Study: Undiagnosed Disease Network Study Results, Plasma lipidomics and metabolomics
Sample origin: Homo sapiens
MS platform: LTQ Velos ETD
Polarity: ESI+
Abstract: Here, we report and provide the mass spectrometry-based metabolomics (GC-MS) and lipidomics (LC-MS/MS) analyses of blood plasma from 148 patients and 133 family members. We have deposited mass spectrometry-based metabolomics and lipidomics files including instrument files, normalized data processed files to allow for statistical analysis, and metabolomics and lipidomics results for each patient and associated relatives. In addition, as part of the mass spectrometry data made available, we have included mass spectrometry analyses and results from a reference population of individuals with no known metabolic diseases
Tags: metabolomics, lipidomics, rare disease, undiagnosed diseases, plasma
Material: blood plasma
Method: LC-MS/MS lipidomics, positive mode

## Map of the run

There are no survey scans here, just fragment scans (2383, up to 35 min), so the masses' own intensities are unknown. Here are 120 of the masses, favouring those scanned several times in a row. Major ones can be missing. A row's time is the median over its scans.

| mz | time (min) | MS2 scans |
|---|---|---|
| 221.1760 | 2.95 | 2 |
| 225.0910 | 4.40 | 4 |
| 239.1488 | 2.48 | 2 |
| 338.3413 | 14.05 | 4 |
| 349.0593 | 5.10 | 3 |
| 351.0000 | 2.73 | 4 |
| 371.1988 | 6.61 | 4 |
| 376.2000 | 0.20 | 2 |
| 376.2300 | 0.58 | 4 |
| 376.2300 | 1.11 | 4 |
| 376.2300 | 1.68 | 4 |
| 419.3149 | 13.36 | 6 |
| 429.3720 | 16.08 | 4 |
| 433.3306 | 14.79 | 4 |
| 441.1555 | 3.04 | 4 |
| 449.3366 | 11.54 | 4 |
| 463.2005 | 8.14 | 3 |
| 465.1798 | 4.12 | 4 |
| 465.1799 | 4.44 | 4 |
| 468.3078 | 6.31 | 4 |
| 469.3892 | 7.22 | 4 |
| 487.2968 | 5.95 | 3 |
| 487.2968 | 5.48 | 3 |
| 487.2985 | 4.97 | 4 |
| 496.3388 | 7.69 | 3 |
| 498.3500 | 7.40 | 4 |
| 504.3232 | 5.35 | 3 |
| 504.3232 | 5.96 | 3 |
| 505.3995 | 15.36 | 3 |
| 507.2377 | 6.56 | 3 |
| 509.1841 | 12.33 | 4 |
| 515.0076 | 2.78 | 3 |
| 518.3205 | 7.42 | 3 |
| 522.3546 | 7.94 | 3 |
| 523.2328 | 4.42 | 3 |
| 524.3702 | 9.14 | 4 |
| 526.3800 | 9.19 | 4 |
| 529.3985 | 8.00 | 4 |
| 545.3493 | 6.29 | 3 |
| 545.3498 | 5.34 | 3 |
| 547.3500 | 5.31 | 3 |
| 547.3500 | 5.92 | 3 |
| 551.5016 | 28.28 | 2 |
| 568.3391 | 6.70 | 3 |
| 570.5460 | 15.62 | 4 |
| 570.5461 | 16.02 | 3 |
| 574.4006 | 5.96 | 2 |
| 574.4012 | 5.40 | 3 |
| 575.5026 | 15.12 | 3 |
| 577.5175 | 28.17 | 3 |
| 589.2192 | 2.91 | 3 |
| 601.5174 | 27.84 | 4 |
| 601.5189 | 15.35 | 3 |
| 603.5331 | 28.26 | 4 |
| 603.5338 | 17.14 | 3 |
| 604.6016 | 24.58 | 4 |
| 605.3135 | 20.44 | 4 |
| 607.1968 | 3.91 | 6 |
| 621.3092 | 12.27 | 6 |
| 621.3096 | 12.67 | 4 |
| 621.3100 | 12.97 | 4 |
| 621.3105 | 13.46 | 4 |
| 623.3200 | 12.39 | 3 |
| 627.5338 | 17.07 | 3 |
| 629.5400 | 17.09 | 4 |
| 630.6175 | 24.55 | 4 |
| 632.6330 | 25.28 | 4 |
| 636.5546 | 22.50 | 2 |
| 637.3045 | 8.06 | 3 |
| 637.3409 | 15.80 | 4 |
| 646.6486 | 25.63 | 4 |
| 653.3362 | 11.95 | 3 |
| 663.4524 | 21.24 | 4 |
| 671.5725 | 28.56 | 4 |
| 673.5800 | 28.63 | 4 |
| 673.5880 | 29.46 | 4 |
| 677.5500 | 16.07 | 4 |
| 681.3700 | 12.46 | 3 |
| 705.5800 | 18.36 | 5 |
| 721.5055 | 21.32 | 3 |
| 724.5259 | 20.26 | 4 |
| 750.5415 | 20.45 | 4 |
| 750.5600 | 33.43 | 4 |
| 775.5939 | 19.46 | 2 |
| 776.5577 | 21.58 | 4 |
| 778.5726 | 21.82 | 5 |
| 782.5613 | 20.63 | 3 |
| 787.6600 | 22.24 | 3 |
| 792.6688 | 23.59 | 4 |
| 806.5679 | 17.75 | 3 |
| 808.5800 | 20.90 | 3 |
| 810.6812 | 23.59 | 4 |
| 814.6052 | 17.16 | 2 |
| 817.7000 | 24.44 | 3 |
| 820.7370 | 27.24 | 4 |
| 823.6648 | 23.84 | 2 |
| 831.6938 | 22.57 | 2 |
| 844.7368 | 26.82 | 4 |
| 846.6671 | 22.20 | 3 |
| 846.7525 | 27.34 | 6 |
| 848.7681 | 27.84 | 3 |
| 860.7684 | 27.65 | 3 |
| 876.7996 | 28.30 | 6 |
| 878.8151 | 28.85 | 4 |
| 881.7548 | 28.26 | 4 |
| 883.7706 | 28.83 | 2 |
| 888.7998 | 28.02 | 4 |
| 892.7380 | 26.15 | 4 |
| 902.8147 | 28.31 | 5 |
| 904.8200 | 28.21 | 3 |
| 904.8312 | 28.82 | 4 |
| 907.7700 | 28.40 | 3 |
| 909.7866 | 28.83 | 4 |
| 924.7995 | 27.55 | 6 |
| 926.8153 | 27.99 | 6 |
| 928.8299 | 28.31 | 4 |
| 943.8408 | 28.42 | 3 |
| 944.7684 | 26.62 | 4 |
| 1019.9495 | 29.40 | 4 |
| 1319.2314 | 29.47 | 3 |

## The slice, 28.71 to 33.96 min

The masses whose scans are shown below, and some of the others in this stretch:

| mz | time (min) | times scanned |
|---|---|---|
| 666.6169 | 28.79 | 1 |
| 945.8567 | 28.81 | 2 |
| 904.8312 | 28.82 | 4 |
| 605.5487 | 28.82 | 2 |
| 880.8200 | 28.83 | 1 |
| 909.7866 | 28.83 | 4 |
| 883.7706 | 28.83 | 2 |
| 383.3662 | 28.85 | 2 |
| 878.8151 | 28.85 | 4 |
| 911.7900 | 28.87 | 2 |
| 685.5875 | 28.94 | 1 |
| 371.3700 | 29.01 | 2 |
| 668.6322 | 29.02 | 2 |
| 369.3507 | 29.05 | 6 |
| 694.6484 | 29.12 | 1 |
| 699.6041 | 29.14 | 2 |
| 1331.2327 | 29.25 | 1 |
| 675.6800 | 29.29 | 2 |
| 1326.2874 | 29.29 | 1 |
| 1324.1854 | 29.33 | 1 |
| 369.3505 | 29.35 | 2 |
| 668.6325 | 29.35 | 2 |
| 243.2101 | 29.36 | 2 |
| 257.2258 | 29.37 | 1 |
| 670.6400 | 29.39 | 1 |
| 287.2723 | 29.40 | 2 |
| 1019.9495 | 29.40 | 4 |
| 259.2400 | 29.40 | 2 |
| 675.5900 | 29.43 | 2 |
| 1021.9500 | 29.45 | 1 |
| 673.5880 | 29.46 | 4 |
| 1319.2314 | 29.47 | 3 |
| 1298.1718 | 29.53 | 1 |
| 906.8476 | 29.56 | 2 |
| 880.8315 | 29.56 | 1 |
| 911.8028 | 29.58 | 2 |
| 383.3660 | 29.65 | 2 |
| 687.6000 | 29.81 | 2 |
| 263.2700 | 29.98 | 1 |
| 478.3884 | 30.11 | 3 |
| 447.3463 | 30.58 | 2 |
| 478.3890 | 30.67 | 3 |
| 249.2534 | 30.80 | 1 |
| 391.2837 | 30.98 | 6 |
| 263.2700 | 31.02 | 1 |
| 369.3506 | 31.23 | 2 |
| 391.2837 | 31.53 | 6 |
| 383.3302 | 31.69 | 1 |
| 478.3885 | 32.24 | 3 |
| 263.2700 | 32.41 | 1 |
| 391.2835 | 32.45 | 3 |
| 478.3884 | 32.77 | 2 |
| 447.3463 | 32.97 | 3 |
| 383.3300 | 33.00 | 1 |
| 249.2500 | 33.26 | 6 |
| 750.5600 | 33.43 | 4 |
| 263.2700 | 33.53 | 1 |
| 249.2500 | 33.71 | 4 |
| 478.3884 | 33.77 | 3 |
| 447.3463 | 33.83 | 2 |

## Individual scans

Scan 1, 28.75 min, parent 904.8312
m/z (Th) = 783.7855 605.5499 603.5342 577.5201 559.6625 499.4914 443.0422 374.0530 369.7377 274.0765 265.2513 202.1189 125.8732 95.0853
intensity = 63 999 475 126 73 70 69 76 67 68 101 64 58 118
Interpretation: Lipid: TG 54:2 (C57H106O6, [M+NH4]+).
Peaks:
  605.5499 C39H73O4+
  603.5342 C39H71O4+
  577.5201 C37H69O4+
  265.2513 C18H33O+
  95.0853 C7H11+

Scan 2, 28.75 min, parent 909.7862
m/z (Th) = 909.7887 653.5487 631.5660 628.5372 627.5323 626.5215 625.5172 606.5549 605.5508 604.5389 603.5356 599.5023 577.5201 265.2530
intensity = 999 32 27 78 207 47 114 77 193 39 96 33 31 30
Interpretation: Appears at about the same time as scan 1, and the two masses fit one molecule, C57H106O6, as [M+NH4]+ there and [M+Na]+ here. The ion is then C57H106NaO6+.
Peaks:
  909.7887 precursor
  653.5487 C41H74NaO4+
  625.5172 C39H70NaO4+
  605.5508 C39H73O4+
  603.5356 C39H71O4+
  577.5201 C37H69O4+
  265.2530 C18H33O+

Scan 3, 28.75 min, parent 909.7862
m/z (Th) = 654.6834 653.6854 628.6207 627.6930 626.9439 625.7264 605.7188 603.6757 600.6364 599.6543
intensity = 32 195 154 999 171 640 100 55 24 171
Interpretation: Appears at about the same time as scan 1, and the two masses fit one molecule, C57H106O6, as [M+NH4]+ there and [M+Na]+ here. That would make the ion C57H106NaO6+.

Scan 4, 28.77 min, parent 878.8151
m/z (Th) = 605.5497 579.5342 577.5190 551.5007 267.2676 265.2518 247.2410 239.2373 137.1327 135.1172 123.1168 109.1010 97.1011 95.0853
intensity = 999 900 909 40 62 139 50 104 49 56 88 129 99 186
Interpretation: triacylglycerol; TG 52:1; C55H104O6; [M+NH4]+.
Peaks:
  605.5497 C39H73O4+
  579.5342 C37H71O4+
  577.5190 C37H69O4+
  551.5007 C35H67O4+
  267.2676 C18H35O+
  265.2518 C18H33O+
  247.2410 C18H31+
  239.2373 C16H31O+
  137.1327 C10H17+
  135.1172 C10H15+
  123.1168 C9H15+
  109.1010 C8H13+
  97.1011 C7H13+
  95.0853 C7H11+

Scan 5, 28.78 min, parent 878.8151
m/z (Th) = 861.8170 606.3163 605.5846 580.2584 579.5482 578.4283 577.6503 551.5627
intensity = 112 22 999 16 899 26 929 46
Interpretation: Best ion formula, uncertain: C55H108NO6+. (p = 0.86).
Peaks:
  605.5846 C40H77O3+

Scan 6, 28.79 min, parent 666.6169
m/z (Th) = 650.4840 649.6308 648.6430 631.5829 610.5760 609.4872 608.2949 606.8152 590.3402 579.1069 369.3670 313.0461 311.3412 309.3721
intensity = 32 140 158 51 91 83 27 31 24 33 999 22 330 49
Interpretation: Best ion formula, uncertain: C45H80NO2+. A better scan would help confirm this. Much of the strong signal is not assigned to this ion.

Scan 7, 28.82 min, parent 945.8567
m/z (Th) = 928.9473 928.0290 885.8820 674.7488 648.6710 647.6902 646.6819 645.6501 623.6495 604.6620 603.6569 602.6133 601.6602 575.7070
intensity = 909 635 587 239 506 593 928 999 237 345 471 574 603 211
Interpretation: Best ion formula, uncertain: C59H113N2O6+. This ion alone may not settle the call.

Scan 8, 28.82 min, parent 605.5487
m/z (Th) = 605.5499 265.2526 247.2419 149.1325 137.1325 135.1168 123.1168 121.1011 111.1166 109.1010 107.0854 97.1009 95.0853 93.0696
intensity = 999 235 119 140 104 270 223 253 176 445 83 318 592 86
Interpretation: Ion formula C39H73O4+; adduct and structure open. (p = 0.96). Likely class: Glycerolipids.
Peaks:
  605.5499 precursor
  265.2526 C18H33O+
  247.2419 C18H31+
  149.1325 C11H17+
  137.1325 C10H17+
  135.1168 C10H15+
  123.1168 C9H15+
  121.1011 C9H13+
  111.1166 C8H15+
  109.1010 C8H13+
  107.0854 C8H11+
  97.1009 C7H13+
  95.0853 C7H11+
  93.0696 C7H9+

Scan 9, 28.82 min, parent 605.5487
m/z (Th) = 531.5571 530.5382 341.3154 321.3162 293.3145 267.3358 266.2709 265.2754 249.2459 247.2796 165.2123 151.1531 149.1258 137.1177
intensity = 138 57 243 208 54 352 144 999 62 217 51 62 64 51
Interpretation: Ion formula C39H73O4+; adduct and structure open. A better scan would help confirm this.

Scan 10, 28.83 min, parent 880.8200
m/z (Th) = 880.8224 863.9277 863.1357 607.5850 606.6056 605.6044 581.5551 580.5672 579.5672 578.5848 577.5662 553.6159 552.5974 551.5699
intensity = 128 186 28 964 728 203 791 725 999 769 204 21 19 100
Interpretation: Best ion formula, uncertain: C55H108NO6+. The selected precursor is its M+2 isotope peak.

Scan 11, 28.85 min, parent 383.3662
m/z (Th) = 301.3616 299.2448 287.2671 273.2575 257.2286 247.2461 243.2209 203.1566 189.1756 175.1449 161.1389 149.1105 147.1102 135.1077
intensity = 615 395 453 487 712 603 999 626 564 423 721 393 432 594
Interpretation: Ion formula C28H47+; adduct and structure open. A better scan would help confirm this. Much of the strong signal is not assigned to this ion.

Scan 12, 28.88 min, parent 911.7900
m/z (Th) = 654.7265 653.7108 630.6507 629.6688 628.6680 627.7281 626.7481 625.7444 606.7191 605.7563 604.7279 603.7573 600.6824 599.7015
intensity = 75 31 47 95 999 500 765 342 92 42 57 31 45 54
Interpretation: Best ion formula, uncertain: C57H106NaO6+. The selected precursor is its M+2 isotope peak.

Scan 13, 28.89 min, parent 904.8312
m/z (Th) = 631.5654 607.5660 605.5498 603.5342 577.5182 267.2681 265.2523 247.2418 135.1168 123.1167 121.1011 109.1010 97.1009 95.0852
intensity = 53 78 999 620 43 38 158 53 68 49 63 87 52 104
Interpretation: Level 3: TG 54:2 | C57H106O6 | [M+NH4]+.
Peaks:
  631.5654 C41H75O4+
  607.5660 C39H75O4+
  605.5498 C39H73O4+
  603.5342 C39H71O4+
  577.5182 C37H69O4+
  265.2523 C18H33O+
  247.2418 C18H31+
  135.1168 C10H15+
  123.1167 C9H15+
  121.1011 C9H13+
  109.1010 C8H13+
  97.1009 C7H13+
  95.0852 C7H11+

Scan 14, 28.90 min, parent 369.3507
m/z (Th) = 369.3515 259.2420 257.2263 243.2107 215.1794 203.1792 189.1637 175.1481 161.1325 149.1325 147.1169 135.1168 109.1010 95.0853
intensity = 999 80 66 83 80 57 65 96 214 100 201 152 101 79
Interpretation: Ion formula C27H45+; adduct and structure open. (p = 1.00). Likely class: Steroids and steroid derivatives.
Peaks:
  369.3515 precursor
  259.2420 C19H31+ (C8H14 lost)
  257.2263 C19H29+ (C8H16 lost)
  243.2107 C18H27+ (C9H18 lost)
  215.1794 C16H23+ (C11H22 lost)
  203.1792 C15H23+ (C12H22 lost)
  189.1637 C14H21+ (C13H24 lost)
  175.1481 C13H19+ (C14H26 lost)
  161.1325 C12H17+
  149.1325 C11H17+
  147.1169 C11H15+
  135.1168 C10H15+
  109.1010 C8H13+
  95.0853 C7H11+

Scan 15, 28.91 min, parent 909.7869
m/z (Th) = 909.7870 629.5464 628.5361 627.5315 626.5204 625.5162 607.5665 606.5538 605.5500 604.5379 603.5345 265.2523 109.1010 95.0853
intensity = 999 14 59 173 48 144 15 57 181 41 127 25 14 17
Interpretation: Appears at about the same time as scan 1, and the two masses fit one molecule, C57H106O6, as [M+NH4]+ there and [M+Na]+ here. That would make the ion C57H106NaO6+.
Peaks:
  909.7870 precursor
  629.5464 C39H74NaO4+
  625.5162 C39H70NaO4+
  607.5665 C39H75O4+
  265.2523 C18H33O+
  109.1010 C8H13+
  95.0853 C7H11+

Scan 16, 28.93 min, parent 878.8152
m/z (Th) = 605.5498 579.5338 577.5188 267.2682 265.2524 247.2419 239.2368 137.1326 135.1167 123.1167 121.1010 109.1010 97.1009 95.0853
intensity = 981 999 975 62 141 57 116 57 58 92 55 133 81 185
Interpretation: [M+NH4]+ of TG 52:1, C55H104O6 (rule-based lipid annotation). Only the total of carbons and double bonds is known.
Peaks:
  605.5498 C39H73O4+
  579.5338 C37H71O4+
  577.5188 C37H69O4+
  267.2682 C18H35O+
  265.2524 C18H33O+
  247.2419 C18H31+
  239.2368 C16H31O+
  137.1326 C10H17+
  135.1167 C10H15+
  123.1167 C9H15+
  121.1010 C9H13+
  109.1010 C8H13+
  97.1009 C7H13+
  95.0853 C7H11+

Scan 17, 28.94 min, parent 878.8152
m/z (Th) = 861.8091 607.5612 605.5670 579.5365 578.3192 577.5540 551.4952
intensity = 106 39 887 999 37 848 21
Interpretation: Best ion formula, uncertain: C55H108NO6+.
Peaks:
  579.5365 C37H71O4+
  577.5540 C38H73O3+

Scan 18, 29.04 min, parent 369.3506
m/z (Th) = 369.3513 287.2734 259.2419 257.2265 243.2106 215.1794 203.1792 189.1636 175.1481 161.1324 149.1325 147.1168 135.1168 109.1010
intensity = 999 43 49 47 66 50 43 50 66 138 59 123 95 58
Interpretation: Ion formula C27H45+; adduct and structure open. (p = 1.00). Likely class: Steroids and steroid derivatives.
Peaks:
  369.3513 precursor
  287.2734 C21H35+ (C6H10 lost)
  259.2419 C19H31+ (C8H14 lost)
  257.2265 C19H29+ (C8H16 lost)
  243.2106 C18H27+ (C9H18 lost)
  215.1794 C16H23+ (C11H22 lost)
  203.1792 C15H23+ (C12H22 lost)
  189.1636 C14H21+ (C13H24 lost)
  175.1481 C13H19+ (C14H26 lost)
  161.1324 C12H17+
  149.1325 C11H17+
  147.1168 C11H15+
  135.1168 C10H15+
  109.1010 C8H13+

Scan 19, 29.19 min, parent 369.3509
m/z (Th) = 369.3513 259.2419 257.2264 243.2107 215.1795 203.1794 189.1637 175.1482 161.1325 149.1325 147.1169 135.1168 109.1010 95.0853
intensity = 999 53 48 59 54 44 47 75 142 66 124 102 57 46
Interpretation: Ion formula C27H45+; adduct and structure open. (p = 1.00). Likely class: Steroids and steroid derivatives.
Peaks:
  369.3513 precursor
  259.2419 C19H31+ (C8H14 lost)
  257.2264 C19H29+ (C8H16 lost)
  243.2107 C18H27+ (C9H18 lost)
  215.1795 C16H23+ (C11H22 lost)
  203.1794 C15H23+ (C12H22 lost)
  189.1637 C14H21+ (C13H24 lost)
  175.1482 C13H19+ (C14H26 lost)
  161.1325 C12H17+
  149.1325 C11H17+
  147.1169 C11H15+
  135.1168 C10H15+
  109.1010 C8H13+
  95.0853 C7H11+

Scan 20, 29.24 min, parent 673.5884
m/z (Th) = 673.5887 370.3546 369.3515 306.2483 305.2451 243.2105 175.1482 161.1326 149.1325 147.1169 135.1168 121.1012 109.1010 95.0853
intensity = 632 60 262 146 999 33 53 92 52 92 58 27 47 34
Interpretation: Likely formula C45H78O2 ([M+Na]+, ion C45H78NaO2+). (p = 0.97). Likely class: Steroids and steroid derivatives.
Peaks:
  673.5887 precursor
  369.3515 C27H45+
  305.2451 C18H34NaO2+
  175.1482 C13H19+
  161.1326 C12H17+
  149.1325 C11H17+
  147.1169 C11H15+
  135.1168 C10H15+
  109.1010 C8H13+

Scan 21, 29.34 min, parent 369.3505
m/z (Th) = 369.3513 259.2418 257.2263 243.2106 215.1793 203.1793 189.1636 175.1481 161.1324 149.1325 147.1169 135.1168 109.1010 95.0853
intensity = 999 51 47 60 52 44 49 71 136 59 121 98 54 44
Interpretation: Ion formula C27H45+; adduct and structure open. (p = 1.00). Likely class: Steroids and steroid derivatives. Possibly formed in the source.
Peaks:
  369.3513 precursor
  259.2418 C19H31+ (C8H14 lost)
  257.2263 C19H29+ (C8H16 lost)
  243.2106 C18H27+ (C9H18 lost)
  215.1793 C16H23+ (C11H22 lost)
  203.1793 C15H23+ (C12H22 lost)
  189.1636 C14H21+ (C13H24 lost)
  175.1481 C13H19+ (C14H26 lost)
  161.1324 C12H17+
  149.1325 C11H17+
  147.1169 C11H15+
  135.1168 C10H15+
  109.1010 C8H13+
  95.0853 C7H11+

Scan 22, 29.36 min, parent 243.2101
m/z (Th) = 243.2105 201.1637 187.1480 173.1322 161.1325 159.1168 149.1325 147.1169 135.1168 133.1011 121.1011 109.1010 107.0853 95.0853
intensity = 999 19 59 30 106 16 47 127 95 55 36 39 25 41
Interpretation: Ion formula C18H27+; adduct and structure open. (p = 1.00).
Peaks:
  243.2105 precursor
  201.1637 C15H21+ (C3H6 lost)
  187.1480 C14H19+ (C4H8 lost)
  173.1322 C13H17+ (C5H10 lost)
  161.1325 C12H17+ (C6H10 lost)
  159.1168 C12H15+ (C6H12 lost)
  149.1325 C11H17+ (C7H10 lost)
  147.1169 C11H15+ (C7H12 lost)
  135.1168 C10H15+ (C8H12 lost)
  133.1011 C10H13+ (C8H14 lost)
  121.1011 C9H13+ (C9H14 lost)
  109.1010 C8H13+ (C10H14 lost)
  107.0853 C8H11+ (C10H16 lost)
  95.0853 C7H11+ (C11H16 lost)

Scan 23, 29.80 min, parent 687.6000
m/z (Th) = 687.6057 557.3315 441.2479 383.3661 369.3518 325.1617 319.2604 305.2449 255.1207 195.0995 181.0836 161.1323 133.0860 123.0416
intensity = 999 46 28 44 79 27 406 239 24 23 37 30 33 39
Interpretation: Fragments with one fitting formula: 161.1323 C12H17+, 133.0860 C6H13O3+.

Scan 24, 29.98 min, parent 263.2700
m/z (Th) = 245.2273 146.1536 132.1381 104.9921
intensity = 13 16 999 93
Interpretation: Best ion formula, uncertain: C14H35N2O2+. (p = 0.74).
Peaks:
  132.1381 C7H18NO+ (C7H17NO lost)

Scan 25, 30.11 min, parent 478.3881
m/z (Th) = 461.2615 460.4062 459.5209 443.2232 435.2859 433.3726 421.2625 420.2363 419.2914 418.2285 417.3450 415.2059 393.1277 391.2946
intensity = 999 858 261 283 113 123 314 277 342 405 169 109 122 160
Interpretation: Best ion formula, uncertain: C29H52NO4+. A better scan would help confirm this.

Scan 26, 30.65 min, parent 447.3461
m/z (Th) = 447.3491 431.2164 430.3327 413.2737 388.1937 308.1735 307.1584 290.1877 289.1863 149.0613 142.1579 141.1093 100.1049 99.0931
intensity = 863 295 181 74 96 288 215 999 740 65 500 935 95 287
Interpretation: Best ion formula, uncertain: C28H47O4+. Much of the strong signal is not assigned to this ion.

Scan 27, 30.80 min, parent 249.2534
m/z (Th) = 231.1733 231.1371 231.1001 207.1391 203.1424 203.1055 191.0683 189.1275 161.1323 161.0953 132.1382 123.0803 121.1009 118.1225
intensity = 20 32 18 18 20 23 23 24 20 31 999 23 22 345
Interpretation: Fragments with one fitting formula: 132.1382 C7H18NO+, 118.1225 C6H16NO+.

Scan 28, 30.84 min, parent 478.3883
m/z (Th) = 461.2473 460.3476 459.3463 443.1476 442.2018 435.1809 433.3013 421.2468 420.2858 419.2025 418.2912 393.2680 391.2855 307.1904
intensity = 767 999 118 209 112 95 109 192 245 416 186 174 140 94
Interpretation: Best ion formula, uncertain: C29H52NO4+.

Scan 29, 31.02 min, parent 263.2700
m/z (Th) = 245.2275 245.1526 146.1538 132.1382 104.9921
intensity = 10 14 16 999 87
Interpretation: Best ion formula, uncertain: C14H35N2O2+. (p = 0.74).
Peaks:
  132.1382 C7H18NO+ (C7H17NO lost)

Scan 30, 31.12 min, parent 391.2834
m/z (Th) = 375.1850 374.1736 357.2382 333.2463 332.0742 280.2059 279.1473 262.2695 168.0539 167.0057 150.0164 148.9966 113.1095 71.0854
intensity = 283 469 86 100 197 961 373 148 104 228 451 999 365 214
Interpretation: Best ion formula, uncertain: C24H39O4+. A better scan would help confirm this. Much of the strong signal is not assigned to this ion.

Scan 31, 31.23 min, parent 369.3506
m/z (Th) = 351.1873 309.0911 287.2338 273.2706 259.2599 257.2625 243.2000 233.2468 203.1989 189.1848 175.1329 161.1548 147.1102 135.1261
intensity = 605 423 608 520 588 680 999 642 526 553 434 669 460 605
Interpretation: Ion formula C27H45+; adduct and structure open. A better scan would help confirm this. Much of the strong signal is not assigned to this ion.

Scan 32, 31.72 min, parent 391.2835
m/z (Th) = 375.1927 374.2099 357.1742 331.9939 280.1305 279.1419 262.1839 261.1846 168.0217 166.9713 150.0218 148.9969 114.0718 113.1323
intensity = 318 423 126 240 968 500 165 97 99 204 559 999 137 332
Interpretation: Best ion formula, uncertain: C24H39O4+. Much of the strong signal is not assigned to this ion.

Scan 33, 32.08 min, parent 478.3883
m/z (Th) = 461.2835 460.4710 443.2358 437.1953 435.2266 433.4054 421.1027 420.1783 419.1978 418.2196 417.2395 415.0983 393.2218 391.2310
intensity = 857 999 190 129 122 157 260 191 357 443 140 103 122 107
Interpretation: Best ion formula, uncertain: C29H52NO4+.

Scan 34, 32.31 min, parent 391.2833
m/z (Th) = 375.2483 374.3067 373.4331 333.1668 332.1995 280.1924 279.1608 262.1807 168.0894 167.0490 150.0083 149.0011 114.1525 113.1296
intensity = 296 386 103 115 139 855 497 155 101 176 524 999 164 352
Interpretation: Best ion formula, uncertain: C24H39O4+. Much of the strong signal is not assigned to this ion.

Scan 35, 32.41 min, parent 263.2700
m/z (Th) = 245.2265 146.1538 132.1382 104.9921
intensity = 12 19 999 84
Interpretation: Best ion formula, uncertain: C14H35N2O2+. (p = 0.74).
Peaks:
  132.1382 C7H18NO+ (C7H17NO lost)

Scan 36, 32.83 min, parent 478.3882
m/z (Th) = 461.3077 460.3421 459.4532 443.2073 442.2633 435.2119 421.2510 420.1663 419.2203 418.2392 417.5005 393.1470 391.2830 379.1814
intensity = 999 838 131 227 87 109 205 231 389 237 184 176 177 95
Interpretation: Best ion formula, uncertain: C29H52NO4+.

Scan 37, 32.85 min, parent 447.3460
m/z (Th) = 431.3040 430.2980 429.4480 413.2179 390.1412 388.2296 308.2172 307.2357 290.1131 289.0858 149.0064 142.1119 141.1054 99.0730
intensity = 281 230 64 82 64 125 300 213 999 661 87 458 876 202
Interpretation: Best ion formula, uncertain: C28H47O4+. A better scan would help confirm this. Much of the strong signal is not assigned to this ion.

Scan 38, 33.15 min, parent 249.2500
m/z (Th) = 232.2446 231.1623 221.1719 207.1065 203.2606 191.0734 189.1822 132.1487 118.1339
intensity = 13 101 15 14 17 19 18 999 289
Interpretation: No annotation.

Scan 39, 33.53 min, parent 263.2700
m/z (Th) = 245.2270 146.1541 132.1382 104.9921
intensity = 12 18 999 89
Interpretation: Best ion formula, uncertain: C14H35N2O2+. (p = 0.74).
Peaks:
  132.1382 C7H18NO+ (C7H17NO lost)

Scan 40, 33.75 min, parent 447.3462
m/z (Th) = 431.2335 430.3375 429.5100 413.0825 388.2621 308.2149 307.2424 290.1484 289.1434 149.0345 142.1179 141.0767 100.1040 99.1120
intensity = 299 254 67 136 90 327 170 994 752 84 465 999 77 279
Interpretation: Best ion formula, uncertain: C28H47O4+. A better scan would help confirm this. Much of the strong signal is not assigned to this ion.

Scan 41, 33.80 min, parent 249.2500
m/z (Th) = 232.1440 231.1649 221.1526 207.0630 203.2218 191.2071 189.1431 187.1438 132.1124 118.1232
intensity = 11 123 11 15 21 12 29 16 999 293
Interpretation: Unassigned.

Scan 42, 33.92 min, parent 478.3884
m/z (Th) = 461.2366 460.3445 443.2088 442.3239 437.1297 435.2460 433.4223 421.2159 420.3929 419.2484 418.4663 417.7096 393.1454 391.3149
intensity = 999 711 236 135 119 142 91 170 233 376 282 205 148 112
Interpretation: Best ion formula, uncertain: C29H52NO4+. A better scan would help confirm this.

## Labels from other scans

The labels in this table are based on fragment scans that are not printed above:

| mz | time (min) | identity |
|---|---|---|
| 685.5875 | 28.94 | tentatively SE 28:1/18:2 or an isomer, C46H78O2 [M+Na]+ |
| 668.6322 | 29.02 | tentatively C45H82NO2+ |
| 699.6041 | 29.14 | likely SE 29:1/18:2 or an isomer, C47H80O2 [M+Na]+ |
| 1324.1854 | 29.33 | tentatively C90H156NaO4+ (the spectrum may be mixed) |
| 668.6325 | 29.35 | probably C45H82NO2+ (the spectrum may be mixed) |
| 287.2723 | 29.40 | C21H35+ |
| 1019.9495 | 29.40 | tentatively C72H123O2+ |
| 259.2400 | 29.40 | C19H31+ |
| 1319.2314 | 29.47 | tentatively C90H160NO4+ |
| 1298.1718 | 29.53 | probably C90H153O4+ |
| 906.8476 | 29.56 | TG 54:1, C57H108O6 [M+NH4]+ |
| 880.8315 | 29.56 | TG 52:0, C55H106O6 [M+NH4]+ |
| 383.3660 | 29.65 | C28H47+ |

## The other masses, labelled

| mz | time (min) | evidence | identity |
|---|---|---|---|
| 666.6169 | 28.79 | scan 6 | tentatively C45H80NO2+ (the spectrum may be mixed) |
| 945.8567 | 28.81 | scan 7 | tentatively C59H113N2O6+ |
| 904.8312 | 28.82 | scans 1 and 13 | TG 54:2, C57H106O6 [M+NH4]+ |
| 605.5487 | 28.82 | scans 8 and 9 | C39H73O4+ |
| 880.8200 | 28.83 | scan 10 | perhaps an isotope peak of C55H108NO6+ |
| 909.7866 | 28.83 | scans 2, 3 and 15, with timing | probably [M+Na]+ of the molecule that gives 904.8312 (TG 54:2) |
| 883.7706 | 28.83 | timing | probably [M+Na]+ of the molecule that gives 878.8151 (TG 52:1) |
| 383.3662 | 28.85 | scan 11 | probably C28H47+ (the spectrum may be mixed) |
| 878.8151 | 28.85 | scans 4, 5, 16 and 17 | TG 52:1, C55H104O6 [M+NH4]+ |
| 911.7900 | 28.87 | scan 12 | perhaps an isotope peak of C57H106NaO6+ |
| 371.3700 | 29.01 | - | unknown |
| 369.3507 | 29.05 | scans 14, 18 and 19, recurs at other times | C27H45+ (perhaps background, or a peak's tail) |
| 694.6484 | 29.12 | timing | probably [M+NH4]+ of the molecule that gives 699.6041 (likely SE 29:1/18:2 or an isomer) |
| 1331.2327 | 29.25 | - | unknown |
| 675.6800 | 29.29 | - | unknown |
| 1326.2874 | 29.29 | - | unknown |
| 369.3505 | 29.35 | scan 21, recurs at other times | C27H45+ (perhaps background, or a peak's tail) |
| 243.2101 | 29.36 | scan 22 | C18H27+ |
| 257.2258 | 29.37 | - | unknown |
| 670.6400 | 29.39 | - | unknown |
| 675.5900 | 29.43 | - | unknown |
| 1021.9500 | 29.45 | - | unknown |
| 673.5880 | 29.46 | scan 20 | probably C45H78O2 [M+Na]+ |
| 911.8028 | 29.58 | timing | probably [M+Na]+ of the molecule that gives 906.8476 (TG 54:1) |
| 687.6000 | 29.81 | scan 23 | unknown |
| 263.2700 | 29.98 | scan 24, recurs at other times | tentatively C14H35N2O2+ (perhaps background, or a peak's tail) |
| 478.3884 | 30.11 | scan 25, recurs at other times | tentatively C29H52NO4+ (perhaps background, or a peak's tail) |
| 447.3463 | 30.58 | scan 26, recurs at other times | tentatively C28H47O4+ (the spectrum may be mixed) (perhaps background, or a peak's tail) |
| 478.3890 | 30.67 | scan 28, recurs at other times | tentatively C29H52NO4+ (perhaps background, or a peak's tail) |
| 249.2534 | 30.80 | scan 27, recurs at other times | unknown (perhaps background, or a peak's tail) |
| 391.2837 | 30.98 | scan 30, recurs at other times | tentatively C24H39O4+ (the spectrum may be mixed) (perhaps background, or a peak's tail) |
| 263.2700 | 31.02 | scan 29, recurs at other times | tentatively C14H35N2O2+ (perhaps background, or a peak's tail) |
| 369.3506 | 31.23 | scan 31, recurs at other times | probably C27H45+ (the spectrum may be mixed) (perhaps background, or a peak's tail) |
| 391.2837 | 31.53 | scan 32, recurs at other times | tentatively C24H39O4+ (the spectrum may be mixed) (perhaps background, or a peak's tail) |
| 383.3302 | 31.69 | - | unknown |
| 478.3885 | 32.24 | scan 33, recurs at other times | tentatively C29H52NO4+ (perhaps background, or a peak's tail) |
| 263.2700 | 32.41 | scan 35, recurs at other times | tentatively C14H35N2O2+ (perhaps background, or a peak's tail) |
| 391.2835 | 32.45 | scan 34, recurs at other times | tentatively C24H39O4+ (the spectrum may be mixed) (perhaps background, or a peak's tail) |
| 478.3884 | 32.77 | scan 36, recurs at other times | tentatively C29H52NO4+ (perhaps background, or a peak's tail) |
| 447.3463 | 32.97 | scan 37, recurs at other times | tentatively C28H47O4+ (the spectrum may be mixed) (perhaps background, or a peak's tail) |
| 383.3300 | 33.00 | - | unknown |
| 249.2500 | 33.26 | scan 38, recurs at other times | unknown (perhaps background, or a peak's tail) |
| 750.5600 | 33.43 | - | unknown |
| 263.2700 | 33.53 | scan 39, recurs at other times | tentatively C14H35N2O2+ (perhaps background, or a peak's tail) |
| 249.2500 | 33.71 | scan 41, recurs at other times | unknown (perhaps background, or a peak's tail) |
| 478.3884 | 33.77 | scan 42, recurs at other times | tentatively C29H52NO4+ (perhaps background, or a peak's tail) |
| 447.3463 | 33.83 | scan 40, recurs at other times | tentatively C28H47O4+ (the spectrum may be mixed) (perhaps background, or a peak's tail) |

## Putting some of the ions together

- At 28.82 min, 2 masses probably come from one molecule, TG 54:2 (C57H106O6): 904.8312 [M+NH4]+ and 909.7866 [M+Na]+.
- At 28.85 min, 2 masses probably come from one molecule, TG 52:1 (C55H104O6): 878.8151 [M+NH4]+ and 883.7706 [M+Na]+.
- At 29.14 min, 2 masses probably come from one molecule, likely SE 29:1/18:2 or an isomer (C47H80O2): 699.6041 [M+Na]+ and 694.6484 [M+NH4]+.
- At 29.56 min, 2 masses probably come from one molecule, TG 54:1 (C57H108O6): 906.8476 [M+NH4]+ and 911.8028 [M+Na]+.